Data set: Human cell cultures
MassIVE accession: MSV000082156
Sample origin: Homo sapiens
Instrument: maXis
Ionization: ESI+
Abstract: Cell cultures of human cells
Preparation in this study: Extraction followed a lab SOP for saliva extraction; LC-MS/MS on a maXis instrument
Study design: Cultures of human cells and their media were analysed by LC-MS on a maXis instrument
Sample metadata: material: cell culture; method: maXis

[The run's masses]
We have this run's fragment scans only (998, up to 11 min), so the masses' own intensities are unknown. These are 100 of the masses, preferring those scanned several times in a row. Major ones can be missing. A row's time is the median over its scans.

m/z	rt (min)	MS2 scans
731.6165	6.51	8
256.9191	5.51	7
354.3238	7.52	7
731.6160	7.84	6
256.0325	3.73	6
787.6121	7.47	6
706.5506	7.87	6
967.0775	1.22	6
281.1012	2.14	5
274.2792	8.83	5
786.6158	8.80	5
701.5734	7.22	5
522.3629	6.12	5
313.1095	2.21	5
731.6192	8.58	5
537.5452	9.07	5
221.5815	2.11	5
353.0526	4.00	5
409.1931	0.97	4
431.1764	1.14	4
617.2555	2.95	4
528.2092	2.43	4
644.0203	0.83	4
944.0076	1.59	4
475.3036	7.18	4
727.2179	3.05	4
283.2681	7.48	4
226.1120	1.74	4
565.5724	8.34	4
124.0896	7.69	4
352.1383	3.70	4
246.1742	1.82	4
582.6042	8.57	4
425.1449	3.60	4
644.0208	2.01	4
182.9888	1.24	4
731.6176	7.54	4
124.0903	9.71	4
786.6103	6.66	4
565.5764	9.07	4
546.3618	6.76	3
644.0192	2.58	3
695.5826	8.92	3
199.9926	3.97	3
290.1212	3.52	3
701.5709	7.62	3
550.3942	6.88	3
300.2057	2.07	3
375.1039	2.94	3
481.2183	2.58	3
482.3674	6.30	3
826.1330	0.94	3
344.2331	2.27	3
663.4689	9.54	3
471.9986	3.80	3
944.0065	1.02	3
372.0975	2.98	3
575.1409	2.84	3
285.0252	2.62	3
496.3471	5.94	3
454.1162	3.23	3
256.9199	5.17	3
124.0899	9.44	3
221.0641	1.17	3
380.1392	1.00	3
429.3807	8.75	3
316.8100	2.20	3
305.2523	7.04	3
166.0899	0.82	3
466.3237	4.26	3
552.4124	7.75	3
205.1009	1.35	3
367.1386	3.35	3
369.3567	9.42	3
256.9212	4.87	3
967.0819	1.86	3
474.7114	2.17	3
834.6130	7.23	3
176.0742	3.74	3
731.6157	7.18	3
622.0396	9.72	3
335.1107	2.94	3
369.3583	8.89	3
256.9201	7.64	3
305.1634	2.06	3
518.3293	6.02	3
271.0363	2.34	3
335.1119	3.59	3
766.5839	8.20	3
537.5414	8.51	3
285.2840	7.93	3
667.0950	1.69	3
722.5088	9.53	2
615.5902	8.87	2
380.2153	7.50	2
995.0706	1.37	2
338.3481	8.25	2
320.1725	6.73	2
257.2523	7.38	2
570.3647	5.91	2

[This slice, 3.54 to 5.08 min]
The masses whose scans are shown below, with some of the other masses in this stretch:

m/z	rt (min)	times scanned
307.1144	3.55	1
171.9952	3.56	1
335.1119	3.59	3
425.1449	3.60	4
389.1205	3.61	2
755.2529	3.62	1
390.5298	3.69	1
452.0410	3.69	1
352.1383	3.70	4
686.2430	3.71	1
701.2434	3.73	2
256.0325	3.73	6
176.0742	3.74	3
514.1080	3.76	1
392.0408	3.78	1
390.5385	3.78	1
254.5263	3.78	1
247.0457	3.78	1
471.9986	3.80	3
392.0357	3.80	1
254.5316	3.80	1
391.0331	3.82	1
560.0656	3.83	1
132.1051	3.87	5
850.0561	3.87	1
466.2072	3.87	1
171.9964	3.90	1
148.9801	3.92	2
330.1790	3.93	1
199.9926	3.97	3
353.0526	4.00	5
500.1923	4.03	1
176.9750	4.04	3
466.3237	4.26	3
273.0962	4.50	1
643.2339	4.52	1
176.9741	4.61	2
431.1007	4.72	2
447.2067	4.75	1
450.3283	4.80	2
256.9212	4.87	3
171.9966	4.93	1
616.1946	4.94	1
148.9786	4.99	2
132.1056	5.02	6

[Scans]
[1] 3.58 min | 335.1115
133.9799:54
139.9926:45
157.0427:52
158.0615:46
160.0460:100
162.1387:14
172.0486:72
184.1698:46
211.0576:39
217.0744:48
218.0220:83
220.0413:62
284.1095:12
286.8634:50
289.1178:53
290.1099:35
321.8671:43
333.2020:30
Best ion formula, uncertain: C16H19N2O4S+. A better scan would help confirm this. (p = 0.80).
Annotated peaks:
- m/z 289.1178 C15H17N2O4+ (CH2S lost)
- m/z 211.0576 C14H11S+
- m/z 158.0615 C10H8NO+
- m/z 157.0427 C6H9N2OS+

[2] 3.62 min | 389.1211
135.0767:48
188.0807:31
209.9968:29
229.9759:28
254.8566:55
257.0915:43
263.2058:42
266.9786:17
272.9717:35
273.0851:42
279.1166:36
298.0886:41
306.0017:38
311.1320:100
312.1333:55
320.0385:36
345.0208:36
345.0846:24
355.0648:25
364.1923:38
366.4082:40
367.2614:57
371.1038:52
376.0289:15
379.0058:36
Best ion formula, uncertain: C17H22N2NaO5S+. A better scan would help confirm this.

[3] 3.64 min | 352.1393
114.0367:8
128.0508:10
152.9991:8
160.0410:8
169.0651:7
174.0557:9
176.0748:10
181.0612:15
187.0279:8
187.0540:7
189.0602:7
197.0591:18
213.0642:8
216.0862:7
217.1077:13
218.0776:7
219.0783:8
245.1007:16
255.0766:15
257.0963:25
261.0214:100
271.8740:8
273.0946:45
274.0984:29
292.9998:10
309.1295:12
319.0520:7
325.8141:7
Best ion formula, uncertain: C16H22N3O4S+. A better scan would help confirm this. (p = 0.70).
Annotated peaks:
- m/z 309.1295 C15H21N2O3S+ (HNCO lost)
- m/z 257.0963 C11H17N2O3S+ (C5H5NO lost)
- m/z 255.0766 C14H11N2O3+
- m/z 245.1007 C15H17OS+
- m/z 217.1077 C14H17S+
- m/z 216.0862 C13H14NS+
- m/z 189.0602 C8H13O3S+
- m/z 181.0612 C8H9N2O3+
- m/z 176.0748 C7H14NO2S+
- m/z 174.0557 C10H8NO2+
- m/z 160.0410 C9H6NO2+
- m/z 128.0508 C9H6N+
- m/z 114.0367 C5H8NS+
Chance of each structure:
- 0.39 Penicillin G, CC1(C)SC2C(NC(=O)Cc3ccccc3)C(=O)N2C1C(=O)O as [M+NH4]+
- 0.06 Epicillin, CC1(C)SC2C(NC(=O)C(N)C3=CCC=CC3)C(=O)N2C1C(=O)O as [M+H]+
- 0.55 other

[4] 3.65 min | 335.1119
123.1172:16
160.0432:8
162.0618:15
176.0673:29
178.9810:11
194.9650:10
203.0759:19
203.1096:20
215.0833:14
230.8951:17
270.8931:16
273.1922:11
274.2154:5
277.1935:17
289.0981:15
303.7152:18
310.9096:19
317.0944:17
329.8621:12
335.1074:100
Composition C16H19N2O4S+; not identified further. A better scan would help confirm this.

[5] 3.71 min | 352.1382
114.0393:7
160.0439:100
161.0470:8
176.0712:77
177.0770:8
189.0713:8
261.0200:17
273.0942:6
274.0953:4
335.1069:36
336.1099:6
Likely Penicillin G, CC1(C)SC2C(NC(=O)Cc3ccccc3)C(=O)N2C1C(=O)O or a close isomer (C16H18N2O4S, [M+NH4]+). (p = 0.83). Class: Peptidomimetics.
Annotated peaks:
- m/z 335.1069 C16H19N2O4S+ (NH3 lost)
- m/z 176.0712 C10H10NO2+
- m/z 160.0439 C6H10NO2S+
- m/z 114.0393 C5H8NS+

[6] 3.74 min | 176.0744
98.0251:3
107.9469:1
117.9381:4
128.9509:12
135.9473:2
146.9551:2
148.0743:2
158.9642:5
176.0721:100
Best ion formula, uncertain: C10H10NO2+.

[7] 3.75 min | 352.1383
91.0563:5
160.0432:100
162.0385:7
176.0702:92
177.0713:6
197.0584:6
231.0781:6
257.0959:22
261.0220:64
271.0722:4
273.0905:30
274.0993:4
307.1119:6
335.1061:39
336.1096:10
[M+NH4]+ of C16H18N2O4S; a weak lead is Penicillin G, CC1(C)SC2C(NC(=O)Cc3ccccc3)C(=O)N2C1C(=O)O or something close to it. A better scan would help confirm this. (p = 0.57).
Annotated peaks:
- m/z 335.1061 C16H19N2O4S+ (NH3 lost)
- m/z 307.1119 C15H19N2O3S+ (CH3NO lost)
- m/z 231.0781 C12H11N2O3+
- m/z 176.0702 C10H10NO2+
- m/z 162.0385 C9H8NS+
- m/z 160.0432 C6H10NO2S+

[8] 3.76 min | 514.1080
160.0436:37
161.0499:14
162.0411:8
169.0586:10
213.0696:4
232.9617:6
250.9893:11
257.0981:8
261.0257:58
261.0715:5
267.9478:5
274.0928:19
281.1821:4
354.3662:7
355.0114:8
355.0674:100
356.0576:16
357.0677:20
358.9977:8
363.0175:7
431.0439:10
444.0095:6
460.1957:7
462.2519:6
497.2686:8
Formula candidates: C21H24NO12S+, score 0.17. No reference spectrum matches.

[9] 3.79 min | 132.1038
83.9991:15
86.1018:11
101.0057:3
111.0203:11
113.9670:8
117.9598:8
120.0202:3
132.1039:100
Best ion formula, uncertain: C6H14NO2+. A better scan would help confirm this.

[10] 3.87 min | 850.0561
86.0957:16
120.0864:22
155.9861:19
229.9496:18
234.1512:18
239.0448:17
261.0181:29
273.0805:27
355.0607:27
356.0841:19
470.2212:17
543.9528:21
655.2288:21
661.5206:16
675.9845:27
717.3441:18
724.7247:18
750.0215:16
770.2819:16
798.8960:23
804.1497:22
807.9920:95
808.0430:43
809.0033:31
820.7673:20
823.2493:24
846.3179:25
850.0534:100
Losses from the precursor: C2H2O to 808.0430. By mass alone: 86.0957 C5H12N+. Possible markers: 86.0957 (leucine or isoleucine immonium). No formula scored well. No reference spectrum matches.

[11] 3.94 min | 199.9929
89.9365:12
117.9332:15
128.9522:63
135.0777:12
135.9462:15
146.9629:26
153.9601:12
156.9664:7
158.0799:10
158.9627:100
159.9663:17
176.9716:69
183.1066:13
Reads as inorganic or metal-containing ion. (p = 0.80)

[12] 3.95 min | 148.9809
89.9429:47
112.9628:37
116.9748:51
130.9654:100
Reads as inorganic or metal-containing ion. (p = 0.80)

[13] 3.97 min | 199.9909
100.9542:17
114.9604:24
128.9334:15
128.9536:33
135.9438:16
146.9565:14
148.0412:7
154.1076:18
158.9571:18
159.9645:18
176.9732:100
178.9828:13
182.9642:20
Reads as inorganic or metal-containing ion. A better scan would help confirm this. (p = 0.78)

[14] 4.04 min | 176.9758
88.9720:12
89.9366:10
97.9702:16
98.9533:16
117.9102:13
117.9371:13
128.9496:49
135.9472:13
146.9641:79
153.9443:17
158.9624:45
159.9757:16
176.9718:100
Reads as inorganic or metal-containing ion. A better scan would help confirm this. (p = 0.78)

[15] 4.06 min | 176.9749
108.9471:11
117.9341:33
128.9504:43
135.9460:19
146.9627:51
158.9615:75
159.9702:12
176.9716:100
Reads as inorganic or metal-containing ion. (p = 0.80)

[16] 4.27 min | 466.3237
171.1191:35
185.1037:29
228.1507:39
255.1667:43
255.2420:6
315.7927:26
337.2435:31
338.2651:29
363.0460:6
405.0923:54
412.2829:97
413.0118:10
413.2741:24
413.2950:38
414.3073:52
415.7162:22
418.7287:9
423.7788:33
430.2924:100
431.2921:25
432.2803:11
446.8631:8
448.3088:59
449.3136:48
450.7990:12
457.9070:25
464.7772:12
Best ion formula, uncertain: C26H44NO6+. (p = 0.53).
Annotated peaks:
- m/z 448.3088 C26H42NO5+ (H2O lost)
- m/z 432.2803 C25H38NO5+
- m/z 430.2924 C26H40NO4+ (2 H2O lost)
- m/z 413.2741 C26H37O4+ (2 H2O + NH3 lost)
- m/z 171.1191 C13H15+

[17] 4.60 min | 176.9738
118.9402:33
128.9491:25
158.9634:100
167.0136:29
Best ion formula, uncertain: CH7O6P2+.

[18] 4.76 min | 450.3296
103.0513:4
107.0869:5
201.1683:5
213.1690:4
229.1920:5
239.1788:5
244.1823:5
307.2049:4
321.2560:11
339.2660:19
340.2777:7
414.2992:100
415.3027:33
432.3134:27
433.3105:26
C26H44NO5+; most likely C26H43NO5 as [M+H]+. No structure assigned. A better scan would help confirm this. (p = 0.87).
Annotated peaks:
- m/z 432.3134 C26H42NO4+ (H2O lost)
- m/z 414.2992 C26H40NO3+ (2 H2O lost)
- m/z 339.2660 C24H35O+
- m/z 321.2560 C24H33+
- m/z 239.1788 C18H23+
- m/z 107.0869 C8H11+
Chance of each structure for C26H43NO5 [M+H]+:
- 0.25 glycodeoxycholic acid, CC(CCC(=O)NCC(=O)O)C1CCC2C3CCC4CC(O)CCC4(C)C3CC(O)C12C
- 0.75 other

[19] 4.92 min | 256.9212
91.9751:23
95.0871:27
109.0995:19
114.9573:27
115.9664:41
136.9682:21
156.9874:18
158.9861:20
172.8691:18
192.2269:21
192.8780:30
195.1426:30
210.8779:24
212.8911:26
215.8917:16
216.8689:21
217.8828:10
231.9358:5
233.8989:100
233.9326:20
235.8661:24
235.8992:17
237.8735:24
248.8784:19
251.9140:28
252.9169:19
Losses from the precursor: C2H6O to 210.8779. No formula scored well. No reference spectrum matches.

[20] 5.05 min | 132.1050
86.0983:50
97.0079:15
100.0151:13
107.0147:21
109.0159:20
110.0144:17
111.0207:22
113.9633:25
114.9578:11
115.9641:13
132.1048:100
Losses from the precursor: CH2O2 to 86.0983. By mass alone: 86.0983 C5H12N+. Possible markers: 86.0983 (leucine or isoleucine immonium). No formula scored well. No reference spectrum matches.

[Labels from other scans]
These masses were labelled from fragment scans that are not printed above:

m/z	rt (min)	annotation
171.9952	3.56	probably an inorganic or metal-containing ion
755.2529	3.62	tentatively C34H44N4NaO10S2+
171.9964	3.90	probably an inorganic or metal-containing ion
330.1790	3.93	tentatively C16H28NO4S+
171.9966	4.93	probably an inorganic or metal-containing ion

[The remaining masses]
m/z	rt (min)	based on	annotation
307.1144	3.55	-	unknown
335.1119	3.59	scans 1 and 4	tentatively C16H19N2O4S+
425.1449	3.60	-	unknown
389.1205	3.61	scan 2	tentatively C17H22N2NaO5S+
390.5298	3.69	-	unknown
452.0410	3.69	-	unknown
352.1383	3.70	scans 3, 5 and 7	likely Penicillin G or an isomer, C16H18N2O4S [M+NH4]+
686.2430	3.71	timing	probably [2M+NH4]+ of the molecule that gives 352.1383 (likely Penicillin G or an isomer)
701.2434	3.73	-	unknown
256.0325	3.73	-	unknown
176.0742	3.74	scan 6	tentatively C10H10NO2+
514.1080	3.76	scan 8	unknown
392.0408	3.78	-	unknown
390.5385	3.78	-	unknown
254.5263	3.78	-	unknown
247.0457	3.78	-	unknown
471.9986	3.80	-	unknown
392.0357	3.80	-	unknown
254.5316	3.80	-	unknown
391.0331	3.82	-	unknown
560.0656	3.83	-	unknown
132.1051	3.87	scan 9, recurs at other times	tentatively C6H14NO2+ (perhaps background, or a peak's tail)
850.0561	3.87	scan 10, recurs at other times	unknown (perhaps background, or a peak's tail)
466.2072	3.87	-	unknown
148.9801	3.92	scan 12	probably an inorganic or metal-containing ion
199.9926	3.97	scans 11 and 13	probably an inorganic or metal-containing ion
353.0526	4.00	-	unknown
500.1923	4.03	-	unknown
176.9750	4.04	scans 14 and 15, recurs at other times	probably an inorganic or metal-containing ion (perhaps background, or a peak's tail)
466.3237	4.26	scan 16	tentatively C26H44NO6+
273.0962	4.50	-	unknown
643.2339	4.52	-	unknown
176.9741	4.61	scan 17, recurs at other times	tentatively CH7O6P2+ (perhaps background, or a peak's tail)
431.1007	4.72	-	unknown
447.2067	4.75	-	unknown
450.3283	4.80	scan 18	probably C26H43NO5 [M+H]+
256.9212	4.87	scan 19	unknown
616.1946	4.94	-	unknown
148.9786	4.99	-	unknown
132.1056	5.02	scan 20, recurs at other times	unknown (perhaps background, or a peak's tail)

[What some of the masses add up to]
- At 3.70 min, 2 masses probably come from one molecule, likely Penicillin G or an isomer (C16H18N2O4S): 352.1383 [M+NH4]+ and 686.2430 [2M+NH4]+.